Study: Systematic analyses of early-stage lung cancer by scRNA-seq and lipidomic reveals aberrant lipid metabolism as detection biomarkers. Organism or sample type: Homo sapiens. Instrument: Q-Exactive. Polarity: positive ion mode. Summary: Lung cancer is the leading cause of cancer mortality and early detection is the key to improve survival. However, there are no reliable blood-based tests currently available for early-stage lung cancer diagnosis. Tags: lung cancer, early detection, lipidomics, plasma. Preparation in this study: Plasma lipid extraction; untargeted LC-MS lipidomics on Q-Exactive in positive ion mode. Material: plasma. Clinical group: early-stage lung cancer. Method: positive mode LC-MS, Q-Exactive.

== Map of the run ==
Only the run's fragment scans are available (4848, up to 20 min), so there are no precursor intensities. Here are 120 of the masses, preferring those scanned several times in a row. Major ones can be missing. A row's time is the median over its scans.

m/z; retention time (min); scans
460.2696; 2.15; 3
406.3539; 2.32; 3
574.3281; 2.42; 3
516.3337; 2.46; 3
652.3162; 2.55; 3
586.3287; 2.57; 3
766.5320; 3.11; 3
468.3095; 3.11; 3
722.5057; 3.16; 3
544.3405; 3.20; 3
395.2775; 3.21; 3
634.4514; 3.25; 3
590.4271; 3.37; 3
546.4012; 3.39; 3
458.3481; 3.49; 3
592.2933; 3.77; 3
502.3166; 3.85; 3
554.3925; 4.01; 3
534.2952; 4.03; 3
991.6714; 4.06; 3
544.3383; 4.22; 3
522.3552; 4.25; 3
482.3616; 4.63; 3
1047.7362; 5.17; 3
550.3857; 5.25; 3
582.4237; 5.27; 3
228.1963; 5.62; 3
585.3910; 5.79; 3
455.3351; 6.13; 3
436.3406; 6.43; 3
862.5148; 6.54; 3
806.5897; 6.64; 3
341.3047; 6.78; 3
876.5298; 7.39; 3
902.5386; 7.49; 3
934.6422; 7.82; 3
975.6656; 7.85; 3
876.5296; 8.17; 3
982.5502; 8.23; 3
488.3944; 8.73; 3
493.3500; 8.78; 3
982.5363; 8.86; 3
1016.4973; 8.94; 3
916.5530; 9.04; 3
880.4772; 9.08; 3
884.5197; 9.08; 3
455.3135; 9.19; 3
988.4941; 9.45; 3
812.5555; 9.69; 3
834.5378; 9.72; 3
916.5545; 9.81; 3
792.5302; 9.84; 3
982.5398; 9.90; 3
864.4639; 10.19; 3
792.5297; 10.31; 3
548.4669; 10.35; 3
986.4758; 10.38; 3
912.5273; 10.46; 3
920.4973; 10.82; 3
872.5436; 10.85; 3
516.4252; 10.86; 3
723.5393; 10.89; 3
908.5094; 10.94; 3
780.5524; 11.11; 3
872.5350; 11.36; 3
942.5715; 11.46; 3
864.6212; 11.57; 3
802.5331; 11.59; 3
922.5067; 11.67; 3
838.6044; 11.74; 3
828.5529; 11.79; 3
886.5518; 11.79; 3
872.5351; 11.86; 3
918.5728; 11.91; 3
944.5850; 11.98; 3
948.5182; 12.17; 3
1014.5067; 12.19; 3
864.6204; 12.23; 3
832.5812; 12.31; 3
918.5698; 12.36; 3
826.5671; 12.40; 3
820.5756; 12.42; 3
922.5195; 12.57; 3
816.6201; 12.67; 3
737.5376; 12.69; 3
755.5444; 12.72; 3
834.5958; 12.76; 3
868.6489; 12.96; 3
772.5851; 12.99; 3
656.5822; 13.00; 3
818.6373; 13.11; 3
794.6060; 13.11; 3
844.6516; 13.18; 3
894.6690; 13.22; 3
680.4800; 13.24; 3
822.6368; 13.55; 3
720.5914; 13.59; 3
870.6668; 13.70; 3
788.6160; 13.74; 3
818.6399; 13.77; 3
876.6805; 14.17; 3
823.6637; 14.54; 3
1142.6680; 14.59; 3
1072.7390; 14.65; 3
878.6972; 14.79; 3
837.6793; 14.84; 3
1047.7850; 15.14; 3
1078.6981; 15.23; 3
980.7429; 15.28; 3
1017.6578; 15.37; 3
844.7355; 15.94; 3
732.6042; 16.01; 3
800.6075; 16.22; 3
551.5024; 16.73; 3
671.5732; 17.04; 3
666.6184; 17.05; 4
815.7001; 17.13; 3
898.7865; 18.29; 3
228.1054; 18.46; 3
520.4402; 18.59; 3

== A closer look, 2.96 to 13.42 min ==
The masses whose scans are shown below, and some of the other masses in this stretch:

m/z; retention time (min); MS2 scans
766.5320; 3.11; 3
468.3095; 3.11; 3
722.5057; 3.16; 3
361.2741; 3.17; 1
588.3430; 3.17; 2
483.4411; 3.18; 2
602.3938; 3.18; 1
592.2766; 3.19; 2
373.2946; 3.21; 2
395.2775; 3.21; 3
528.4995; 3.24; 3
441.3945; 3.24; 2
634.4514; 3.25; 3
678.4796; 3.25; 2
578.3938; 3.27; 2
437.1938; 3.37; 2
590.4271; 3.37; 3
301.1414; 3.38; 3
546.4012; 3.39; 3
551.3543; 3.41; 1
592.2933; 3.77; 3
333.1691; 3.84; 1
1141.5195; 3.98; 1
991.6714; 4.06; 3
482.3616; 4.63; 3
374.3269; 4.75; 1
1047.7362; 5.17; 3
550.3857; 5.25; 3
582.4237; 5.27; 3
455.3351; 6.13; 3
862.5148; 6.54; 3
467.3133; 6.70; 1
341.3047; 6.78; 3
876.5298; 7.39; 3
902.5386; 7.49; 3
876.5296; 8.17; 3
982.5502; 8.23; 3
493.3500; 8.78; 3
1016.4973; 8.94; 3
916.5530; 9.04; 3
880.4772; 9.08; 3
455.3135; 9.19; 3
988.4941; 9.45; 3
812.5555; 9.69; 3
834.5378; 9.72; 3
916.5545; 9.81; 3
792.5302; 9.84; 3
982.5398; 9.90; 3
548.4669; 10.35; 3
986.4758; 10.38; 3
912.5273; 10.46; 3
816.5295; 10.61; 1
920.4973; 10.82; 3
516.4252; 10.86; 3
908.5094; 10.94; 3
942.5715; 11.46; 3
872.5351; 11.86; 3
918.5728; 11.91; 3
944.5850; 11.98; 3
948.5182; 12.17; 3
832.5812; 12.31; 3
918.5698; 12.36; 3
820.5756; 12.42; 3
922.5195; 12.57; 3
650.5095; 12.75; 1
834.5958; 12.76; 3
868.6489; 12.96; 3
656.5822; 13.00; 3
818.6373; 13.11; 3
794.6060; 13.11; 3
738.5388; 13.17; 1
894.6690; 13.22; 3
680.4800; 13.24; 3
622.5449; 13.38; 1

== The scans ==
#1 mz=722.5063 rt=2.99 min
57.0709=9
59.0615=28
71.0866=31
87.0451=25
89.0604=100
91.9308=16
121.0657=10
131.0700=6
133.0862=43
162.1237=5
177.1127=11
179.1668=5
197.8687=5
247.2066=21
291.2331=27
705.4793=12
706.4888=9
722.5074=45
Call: Tentatively CCCCCCCCCc1ccc(OCCOCCOCCOCCOCCOCCOCCOCCOCCOCCOCCO)cc1 or a related isomer (C37H68O12, [M+NH4]+). Confidence 0.53. Class: Phenol ethers.
Peaks: 57.0709: C4H9+; 71.0866: C5H11+; 87.0451: C4H7O2+; 89.0604: C4H9O2+; 121.0657: C8H9O+; 131.0700: C6H11O3+; 133.0862: C6H13O3+; 177.1127: C8H17O4+; 247.2066: C17H27O+; 291.2331: C19H31O2+; 705.4793: C37H69O12+ loss of NH3; 722.5074: C37H72NO12+ precursor
Structure candidates for C37H68O12 [M+NH4]+, most likely first: CCCCCCCCCc1ccc(OCCOCCOCCOCCOCCOCCOCCOCCOCCOCCOCCO)cc1: 35%; CCCCCCC(C)(C)c1ccc(OCCOCCOCCOCCOCCOCCOCCOCCOCCOCCOCCO)cc1: 11%; CCC(C)CCC(CC)c1ccc(OCCOCCOCCOCCOCCOCCOCCOCCOCCOCCOCCO)cc1: 7%; none of these: 47%

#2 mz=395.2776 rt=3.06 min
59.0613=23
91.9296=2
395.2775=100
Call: Ion formula C21H40NaO5+; adduct and structure open. This ion alone may not settle the call.

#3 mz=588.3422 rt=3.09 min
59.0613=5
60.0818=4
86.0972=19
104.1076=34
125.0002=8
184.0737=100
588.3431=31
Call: Small ions: 104.1076 C5H14NO+, 86.0972 C5H12N+, 59.0613 C2H7N2+. Commonly read as 104.1076 (choline), though other structures fit.

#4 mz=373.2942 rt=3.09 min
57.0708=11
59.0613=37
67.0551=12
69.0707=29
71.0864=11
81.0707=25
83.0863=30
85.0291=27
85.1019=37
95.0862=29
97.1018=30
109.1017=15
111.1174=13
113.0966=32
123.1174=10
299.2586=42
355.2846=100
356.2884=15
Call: A weak lead: MG 18:1;O, C21H40O5, [M+H]+. Confidence 0.76.
Peaks: 57.0708: C4H9+; 67.0551: C5H7+; 69.0707: C5H9+; 71.0864: C5H11+; 81.0707: C6H9+; 83.0863: C6H11+; 85.0291: C4H5O2+; 85.1019: C6H13+; 95.0862: C7H11+; 97.1018: C7H13+; 109.1017: C8H13+; 111.1174: C8H15+; 113.0966: C7H13O+; 123.1174: C9H15+; 299.2586: C18H35O3+ loss of C3H6O2; 355.2846: C21H39O4+ loss of H2O

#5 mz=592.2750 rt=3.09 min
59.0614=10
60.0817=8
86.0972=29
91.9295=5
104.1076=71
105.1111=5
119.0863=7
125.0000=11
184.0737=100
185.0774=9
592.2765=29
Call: Small ions: 119.0863 C9H11+, 104.1076 C5H14NO+, 86.0972 C5H12N+, 60.0817 C3H10N+, 59.0614 C2H7N2+. Commonly read as 104.1076 (choline), though other structures fit.

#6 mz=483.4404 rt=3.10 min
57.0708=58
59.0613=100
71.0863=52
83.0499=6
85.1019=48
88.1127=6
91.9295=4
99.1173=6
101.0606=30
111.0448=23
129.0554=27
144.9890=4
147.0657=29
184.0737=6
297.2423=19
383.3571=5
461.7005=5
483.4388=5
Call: Ion C30H59O4+, likely [M+H]+ of C30H58O4; structure open. Confidence 0.91. Class: Fatty Acyls. A better scan would help confirm this.
Peaks: 57.0708: C4H9+; 71.0863: C5H11+; 83.0499: C5H7O+; 85.1019: C6H13+; 99.1173: C7H15+; 101.0606: C5H9O2+; 111.0448: C6H7O2+; 129.0554: C6H9O3+; 147.0657: C6H11O4+; 297.2423: C18H33O3+; 383.3571: C24H47O3+; 483.4388: C30H59O4+ precursor
Structure candidates for C30H58O4 [M+H]+, most likely first: bis(10-methylundecyl) hexanedioate, CC(C)CCCCCCCCCOC(=O)CCCCC(=O)OCCCCCCCCCC(C)C: 21%; didodecyl hexanedioate, CCCCCCCCCCCCOC(=O)CCCCC(=O)OCCCCCCCCCCCC: 8%; bis(2-ethyldecyl) hexanedioate, CCCCCCCCC(CC)COC(=O)CCCCC(=O)OCC(CC)CCCCCCCC: 4%; bis(2-butyloctyl) hexanedioate, CCCCCCC(CCCC)COC(=O)CCCCC(=O)OCC(CCCC)CCCCCC: 4%; none of these: 63%

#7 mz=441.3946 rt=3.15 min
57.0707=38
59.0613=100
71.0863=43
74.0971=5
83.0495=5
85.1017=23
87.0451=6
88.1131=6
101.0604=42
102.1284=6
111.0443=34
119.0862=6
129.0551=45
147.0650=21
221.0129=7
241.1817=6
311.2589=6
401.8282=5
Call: Ion C27H53O4+, likely [M+H]+ of C27H52O4; structure open. Confidence 0.90. Class: Fatty Acyls.
Peaks: 57.0707: C4H9+; 71.0863: C5H11+; 83.0495: C5H7O+; 85.1017: C6H13+; 87.0451: C4H7O2+; 101.0604: C5H9O2+; 111.0443: C6H7O2+; 119.0862: C9H11+; 129.0551: C6H9O3+; 147.0650: C6H11O4+; 241.1817: C14H25O3+; 311.2589: C19H35O3+
Structure candidates for C27H52O4 [M+H]+, most likely first: CCCCCCCCCCCCCOC(=O)CCCCC(=O)OCCCCCCCC (in silico): 14%; none of these: 86%

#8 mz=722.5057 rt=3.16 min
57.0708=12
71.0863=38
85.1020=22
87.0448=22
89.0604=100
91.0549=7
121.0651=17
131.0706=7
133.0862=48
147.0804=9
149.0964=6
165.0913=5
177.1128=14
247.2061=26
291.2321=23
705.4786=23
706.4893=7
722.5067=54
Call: Tentatively CCCCCCCCCc1ccc(OCCOCCOCCOCCOCCOCCOCCOCCOCCOCCOCCO)cc1 or a related isomer (C37H68O12, [M+NH4]+). Confidence 0.52. Class: Phenol ethers.
Peaks: 57.0708: C4H9+; 71.0863: C5H11+; 85.1020: C6H13+; 87.0448: C4H7O2+; 89.0604: C4H9O2+; 91.0549: C7H7+; 121.0651: C8H9O+; 131.0706: C6H11O3+; 133.0862: C6H13O3+; 147.0804: C10H11O+; 149.0964: C10H13O+; 165.0913: C10H13O2+; 177.1128: C8H17O4+; 247.2061: C17H27O+; 291.2321: C19H31O2+; 705.4786: C37H69O12+ loss of NH3; 722.5067: C37H72NO12+ precursor
Structure candidates for C37H68O12 [M+NH4]+, most likely first: CCCCCCCCCc1ccc(OCCOCCOCCOCCOCCOCCOCCOCCOCCOCCOCCO)cc1: 37%; CCCCCCC(C)(C)c1ccc(OCCOCCOCCOCCOCCOCCOCCOCCOCCOCCOCCO)cc1: 11%; CCC(C)CCC(CC)c1ccc(OCCOCCOCCOCCOCCOCCOCCOCCOCCOCCOCCO)cc1: 6%; none of these: 46%

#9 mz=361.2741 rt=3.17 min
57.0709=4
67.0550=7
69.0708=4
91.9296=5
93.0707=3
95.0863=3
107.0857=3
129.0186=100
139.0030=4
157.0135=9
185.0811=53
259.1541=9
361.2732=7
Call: Ion formula C23H37O3+; adduct and structure open. A better scan would help confirm this. Some main peaks are unassigned, so the spectrum may be mixed.

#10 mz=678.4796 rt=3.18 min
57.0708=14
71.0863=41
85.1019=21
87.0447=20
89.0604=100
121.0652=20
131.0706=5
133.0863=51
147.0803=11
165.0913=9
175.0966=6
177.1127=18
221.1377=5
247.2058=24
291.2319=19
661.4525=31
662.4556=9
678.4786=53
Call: Ion C35H68NO11+, likely [M+NH4]+ of C35H64O11; structure open. Confidence 0.97. Class: Phenol ethers.
Peaks: 57.0708: C4H9+; 71.0863: C5H11+; 85.1019: C6H13+; 87.0447: C4H7O2+; 89.0604: C4H9O2+; 121.0652: C8H9O+; 131.0706: C6H11O3+; 133.0863: C6H13O3+; 147.0803: C10H11O+; 165.0913: C10H13O2+; 175.0966: C8H15O4+; 177.1127: C8H17O4+; 221.1377: C10H21O5+; 247.2058: C17H27O+; 291.2319: C19H31O2+; 661.4525: C35H65O11+ loss of NH3; 678.4786: C35H68NO11+ precursor
Structure candidates for C35H64O11 [M+NH4]+, most likely first: CCCCCCCCCc1ccc(OCCOCCOCCOCCOCCOCCOCCOCCOCCOCCO)cc1: 29%; CCCCCCC(C)(C)c1ccc(OCCOCCOCCOCCOCCOCCOCCOCCOCCOCCO)cc1: 14%; CC(C)C(C)CC(C)(C)c1ccc(OCCOCCOCCOCCOCCOCCOCCOCCOCCOCCO)cc1: 6%; CC(C)CCCCCCc1ccc(OCCOCCOCCOCCOCCOCCOCCOCCOCCOCCO)cc1: 3%; none of these: 48%

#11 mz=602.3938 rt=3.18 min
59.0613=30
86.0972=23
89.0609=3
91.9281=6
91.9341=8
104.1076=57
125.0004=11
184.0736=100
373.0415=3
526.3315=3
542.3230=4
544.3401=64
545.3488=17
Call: Small ions: 104.1076 C5H14NO+, 86.0972 C5H12N+, 59.0613 C2H7N2+. Commonly read as 104.1076 (choline), though other structures fit.

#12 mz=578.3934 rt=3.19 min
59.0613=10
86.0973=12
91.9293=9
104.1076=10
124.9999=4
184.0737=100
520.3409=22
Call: Small ions: 104.1076 C5H14NO+, 86.0973 C5H12N+, 59.0613 C2H7N2+.

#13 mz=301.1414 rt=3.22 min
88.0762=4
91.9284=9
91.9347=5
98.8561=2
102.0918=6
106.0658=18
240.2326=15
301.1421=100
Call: Small ions: 106.0658 C7H8N+, 88.0762 C4H10NO+.

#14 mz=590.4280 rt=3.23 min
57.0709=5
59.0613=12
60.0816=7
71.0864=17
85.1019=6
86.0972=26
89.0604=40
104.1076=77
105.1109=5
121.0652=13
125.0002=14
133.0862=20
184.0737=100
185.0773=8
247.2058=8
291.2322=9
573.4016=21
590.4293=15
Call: Mass differences fit NH3 to 573.4016. Small ions: 104.1076 C5H14NO+, 89.0604 C4H9O2+, 86.0972 C5H12N+, 85.1019 C6H13+, 71.0864 C5H11+, 60.0816 C3H10N+, 59.0613 C2H7N2+. Commonly read as 104.1076 (choline), 89.0604 (polyethylene glycol unit), though other structures fit.

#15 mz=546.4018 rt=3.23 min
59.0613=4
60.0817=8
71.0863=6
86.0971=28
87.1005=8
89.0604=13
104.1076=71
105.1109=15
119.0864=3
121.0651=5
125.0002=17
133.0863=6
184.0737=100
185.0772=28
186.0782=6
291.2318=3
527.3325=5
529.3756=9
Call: Small ions: 104.1076 C5H14NO+, 89.0604 C4H9O2+, 86.0971 C5H12N+, 71.0863 C5H11+, 60.0817 C3H10N+. Commonly read as 104.1076 (choline), though other structures fit.

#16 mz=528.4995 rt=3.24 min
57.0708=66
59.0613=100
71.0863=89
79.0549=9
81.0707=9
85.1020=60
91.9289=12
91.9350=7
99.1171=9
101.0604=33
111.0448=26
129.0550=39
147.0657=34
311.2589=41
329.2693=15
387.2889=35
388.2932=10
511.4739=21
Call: Ion C32H66NO4+, likely [M+NH4]+ of C32H62O4; structure open. Confidence 0.88. Class: Fatty Acyls.
Peaks: 57.0708: C4H9+; 71.0863: C5H11+; 79.0549: C6H7+; 81.0707: C6H9+; 85.1020: C6H13+; 99.1171: C7H15+; 101.0604: C5H9O2+; 111.0448: C6H7O2+; 129.0550: C6H9O3+; 147.0657: C6H11O4+; 329.2693: C19H37O4+; 511.4739: C32H63O4+ loss of NH3
Structure candidates for C32H62O4 [M+NH4]+, most likely first: bis(11-methyldodecyl) hexanedioate, CC(C)CCCCCCCCCCOC(=O)CCCCC(=O)OCCCCCCCCCCC(C)C: 16%; ditridecyl hexanedioate, CCCCCCCCCCCCCOC(=O)CCCCC(=O)OCCCCCCCCCCCCC: 12%; none of these: 72%

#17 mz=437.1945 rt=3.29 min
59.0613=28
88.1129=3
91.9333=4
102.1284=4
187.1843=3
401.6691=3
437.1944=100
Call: Tentative composition C24H30NaO6+. This ion alone may not settle the call.

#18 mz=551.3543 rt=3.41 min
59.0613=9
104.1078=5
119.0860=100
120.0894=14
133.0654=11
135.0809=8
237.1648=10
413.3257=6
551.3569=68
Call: [M+Na]+ of C29H52O8; best candidate, uncertain: CCCCCCCCCc1ccc(OCCOCCOCCOCCOCCOCCOCCO)cc1. This ion alone may not settle the call. Confidence 0.57.
Peaks: 119.0860: C9H11+; 133.0654: C9H9O+; 135.0809: C9H11O+; 237.1648: C18H21+; 551.3569: C29H52NaO8+ precursor

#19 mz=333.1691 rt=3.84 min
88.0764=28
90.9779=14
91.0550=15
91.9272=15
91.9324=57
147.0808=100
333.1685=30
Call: Small ions: 91.0550 C7H7+, 88.0764 C4H10NO+.

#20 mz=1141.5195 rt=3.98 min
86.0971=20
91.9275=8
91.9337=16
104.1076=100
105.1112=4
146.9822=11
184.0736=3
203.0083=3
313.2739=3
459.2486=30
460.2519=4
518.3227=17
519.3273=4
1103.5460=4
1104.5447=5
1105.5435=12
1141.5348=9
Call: Mass differences fit HCl to 1105.5435. Small ions: 104.1076 C5H14NO+, 86.0971 C5H12N+. Commonly read as 104.1076 (choline), though other structures fit.

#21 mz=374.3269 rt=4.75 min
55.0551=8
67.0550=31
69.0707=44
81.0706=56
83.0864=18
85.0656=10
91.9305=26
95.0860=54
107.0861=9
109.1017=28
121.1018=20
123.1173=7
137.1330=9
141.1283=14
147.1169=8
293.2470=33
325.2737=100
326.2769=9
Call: Ion C21H44NO4+, likely [M+NH4]+ of C21H40O4; structure open. Confidence 0.78.
Peaks: 55.0551: C4H7+; 67.0550: C5H7+; 69.0707: C5H9+; 81.0706: C6H9+; 83.0864: C6H11+; 85.0656: C5H9O+; 95.0860: C7H11+; 107.0861: C8H11+; 109.1017: C8H13+; 121.1018: C9H13+; 123.1173: C9H15+; 137.1330: C10H17+; 141.1283: C9H17O+; 147.1169: C11H15+; 293.2470: C19H33O2+; 325.2737: C20H37O3+

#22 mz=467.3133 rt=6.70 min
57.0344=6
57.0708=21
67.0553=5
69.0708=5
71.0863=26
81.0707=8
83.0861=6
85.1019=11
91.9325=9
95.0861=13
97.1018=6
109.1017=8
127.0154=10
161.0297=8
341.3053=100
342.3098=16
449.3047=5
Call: Probably LPA 20:0, C23H47O7P, as [M+H]+. Confidence 0.76.
Peaks: 57.0344: C3H5O+; 57.0708: C4H9+; 67.0553: C5H7+; 69.0708: C5H9+; 71.0863: C5H11+; 81.0707: C6H9+; 83.0861: C6H11+; 85.1019: C6H13+; 95.0861: C7H11+; 97.1018: C7H13+; 109.1017: C8H13+; 127.0154: C2H8O4P+; 341.3053: C21H41O3+; 449.3047: C23H46O6P+ loss of H2O

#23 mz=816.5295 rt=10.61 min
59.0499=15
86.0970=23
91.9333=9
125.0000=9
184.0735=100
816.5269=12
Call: Small ions: 86.0970 C5H12N+, 59.0499 C3H7O+.

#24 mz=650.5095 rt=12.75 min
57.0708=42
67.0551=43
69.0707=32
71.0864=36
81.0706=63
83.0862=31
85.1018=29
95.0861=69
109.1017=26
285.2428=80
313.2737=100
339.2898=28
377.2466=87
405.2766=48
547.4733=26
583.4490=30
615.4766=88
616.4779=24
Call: Mass differences fit H2O + NH3 to 615.4766. Tentative formulas, best first: C35H73NO7P+, score 0.51. The first would be C35H72NO7P as [M+H]+. If C35H73NO7P+: fragments: 615.4766 C35H68O6P+, 583.4490 C34H64O5P+, 547.4733 C35H63O4+, 405.2766 C21H42O5P+, 377.2466 C19H38O5P+, 339.2898 C21H39O3+, 313.2737 C19H37O3+, 285.2428 C17H33O3+, 109.1017 C8H13+, 95.0861 C7H11+, 85.1018 C6H13+, 83.0862 C6H11+, 81.0706 C6H9+, 71.0864 C5H11+, 69.0707 C5H9+, 67.0551 C5H7+, 57.0708 C4H9+.

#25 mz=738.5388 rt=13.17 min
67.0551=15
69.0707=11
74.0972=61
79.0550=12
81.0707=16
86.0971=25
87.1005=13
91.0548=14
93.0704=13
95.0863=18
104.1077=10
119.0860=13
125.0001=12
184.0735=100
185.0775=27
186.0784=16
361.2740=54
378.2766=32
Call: ether phosphatidylcholine; PC O-34:5; C42H76NO7P; [M+H]+.
Peaks: 67.0551: C5H7+; 69.0707: C5H9+; 74.0972: C4H12N+; 79.0550: C6H7+; 81.0707: C6H9+; 86.0971: C5H12N+; 91.0548: C7H7+; 93.0704: C7H9+; 95.0863: C7H11+; 104.1077: C5H14NO+; 119.0860: C9H11+; 125.0001: C2H6O4P+; 184.0735: C5H15NO4P+; 361.2740: C23H37O3+; 378.2766: C19H41NO4P+

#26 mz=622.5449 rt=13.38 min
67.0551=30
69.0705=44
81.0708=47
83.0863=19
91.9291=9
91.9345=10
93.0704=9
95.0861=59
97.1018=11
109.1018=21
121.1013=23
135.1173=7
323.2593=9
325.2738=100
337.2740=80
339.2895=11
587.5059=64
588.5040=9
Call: Ion C38H72NO5+, likely [M+NH4]+ of C38H68O5; structure open. Confidence 0.98. Class: Glycerolipids.
Peaks: 67.0551: C5H7+; 69.0705: C5H9+; 81.0708: C6H9+; 83.0863: C6H11+; 93.0704: C7H9+; 95.0861: C7H11+; 97.1018: C7H13+; 109.1018: C8H13+; 121.1013: C9H13+; 135.1173: C10H15+; 323.2593: C20H35O3+; 325.2738: C20H37O3+; 337.2740: C21H37O3+; 339.2895: C21H39O3+; 587.5059: C38H67O4+ loss of H2O + NH3; 588.5040: C37H66NO4+

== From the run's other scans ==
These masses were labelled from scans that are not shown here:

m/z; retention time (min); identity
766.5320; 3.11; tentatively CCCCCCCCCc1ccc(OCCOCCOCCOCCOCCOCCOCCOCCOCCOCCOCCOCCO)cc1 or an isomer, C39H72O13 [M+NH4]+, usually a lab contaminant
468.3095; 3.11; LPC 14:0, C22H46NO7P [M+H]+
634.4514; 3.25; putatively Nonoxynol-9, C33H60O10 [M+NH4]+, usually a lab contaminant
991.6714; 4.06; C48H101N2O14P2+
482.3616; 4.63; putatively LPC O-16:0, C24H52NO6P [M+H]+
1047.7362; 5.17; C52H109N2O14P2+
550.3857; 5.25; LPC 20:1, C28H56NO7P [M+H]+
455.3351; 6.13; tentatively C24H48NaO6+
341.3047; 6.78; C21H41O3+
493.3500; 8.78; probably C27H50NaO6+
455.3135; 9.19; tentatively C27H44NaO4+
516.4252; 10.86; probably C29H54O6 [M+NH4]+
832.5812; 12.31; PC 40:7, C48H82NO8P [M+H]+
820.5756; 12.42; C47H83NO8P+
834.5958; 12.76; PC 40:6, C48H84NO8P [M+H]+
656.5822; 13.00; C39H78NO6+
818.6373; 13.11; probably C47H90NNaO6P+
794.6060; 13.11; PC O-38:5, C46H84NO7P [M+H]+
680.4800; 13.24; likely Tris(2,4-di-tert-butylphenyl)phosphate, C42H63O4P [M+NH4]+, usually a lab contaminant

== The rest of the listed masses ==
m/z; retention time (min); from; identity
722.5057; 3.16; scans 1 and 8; tentatively CCCCCCCCCc1ccc(OCCOCCOCCOCCOCCOCCOCCOCCOCCOCCOCCO)cc1 or an isomer, C37H68O12 [M+NH4]+, usually a lab contaminant
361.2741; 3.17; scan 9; probably C23H37O3+ (the spectrum may be mixed)
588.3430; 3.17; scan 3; unassigned
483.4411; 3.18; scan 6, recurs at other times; probably C30H58O4 [M+H]+ (perhaps background, or a peak's tail)
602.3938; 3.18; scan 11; unassigned
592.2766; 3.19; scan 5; unassigned
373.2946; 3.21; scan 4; tentatively MG 18:1;O, C21H40O5 [M+H]+
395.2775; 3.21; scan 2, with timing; probably [M+Na]+ of the molecule that gives 373.2946 (tentatively MG 18:1;O)
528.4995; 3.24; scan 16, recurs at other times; probably C32H62O4 [M+NH4]+ (perhaps background, or a peak's tail)
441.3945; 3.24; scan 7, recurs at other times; probably C27H52O4 [M+H]+ (perhaps background, or a peak's tail)
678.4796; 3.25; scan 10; probably C35H64O11 [M+NH4]+, in a PEG-type series, so probably a contaminant
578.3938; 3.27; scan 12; unassigned
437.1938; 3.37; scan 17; tentatively C24H30NaO6+
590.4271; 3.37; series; probably a PEG-type polymer or detergent, in a series 44.026 Da apart in neutral mass
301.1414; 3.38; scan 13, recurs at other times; unassigned (perhaps background, or a peak's tail)
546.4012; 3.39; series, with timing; probably [M+NH4]+ of the molecule that gives 551.3543 (tentatively CCCCCCCCCc1ccc(OCCOCCOCCOCCOCCOCCOCCO)cc1), usually a lab contaminant
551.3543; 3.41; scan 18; tentatively CCCCCCCCCc1ccc(OCCOCCOCCOCCOCCOCCOCCO)cc1, C29H52O8 [M+Na]+, usually a lab contaminant
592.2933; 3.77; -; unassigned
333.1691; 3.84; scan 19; unassigned
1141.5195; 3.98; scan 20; unassigned
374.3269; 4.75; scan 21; probably C21H40O4 [M+NH4]+
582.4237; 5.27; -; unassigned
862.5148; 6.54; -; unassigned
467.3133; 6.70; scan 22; likely LPA 20:0, C23H47O7P [M+H]+
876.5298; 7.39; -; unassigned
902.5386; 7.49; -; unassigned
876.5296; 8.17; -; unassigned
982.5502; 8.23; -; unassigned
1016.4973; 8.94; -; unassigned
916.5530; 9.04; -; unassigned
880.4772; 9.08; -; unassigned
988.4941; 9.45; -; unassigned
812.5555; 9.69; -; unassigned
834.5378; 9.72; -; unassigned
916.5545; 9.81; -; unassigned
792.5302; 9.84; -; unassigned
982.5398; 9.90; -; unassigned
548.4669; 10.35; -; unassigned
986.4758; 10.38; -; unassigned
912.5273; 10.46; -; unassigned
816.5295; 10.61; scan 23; unassigned
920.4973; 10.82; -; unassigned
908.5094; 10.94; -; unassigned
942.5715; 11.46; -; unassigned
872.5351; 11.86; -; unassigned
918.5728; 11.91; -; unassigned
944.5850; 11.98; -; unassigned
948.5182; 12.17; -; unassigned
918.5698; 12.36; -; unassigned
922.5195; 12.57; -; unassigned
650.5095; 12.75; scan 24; unassigned
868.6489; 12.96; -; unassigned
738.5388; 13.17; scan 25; PC O-34:5, C42H76NO7P [M+H]+
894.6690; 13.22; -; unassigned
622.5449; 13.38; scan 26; probably C38H68O5 [M+NH4]+

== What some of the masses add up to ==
- At 3.21 min, 2 masses probably come from one molecule, tentatively MG 18:1;O (C21H40O5): 373.2946 [M+H]+ and 395.2775 [M+Na]+.
- At 3.41 min, 2 masses probably come from one molecule, tentatively CCCCCCCCCc1ccc(OCCOCCOCCOCCOCCOCCOCCO)cc1 (C29H52O8), usually a lab contaminant: 551.3543 [M+Na]+ and 546.4012 [M+NH4]+.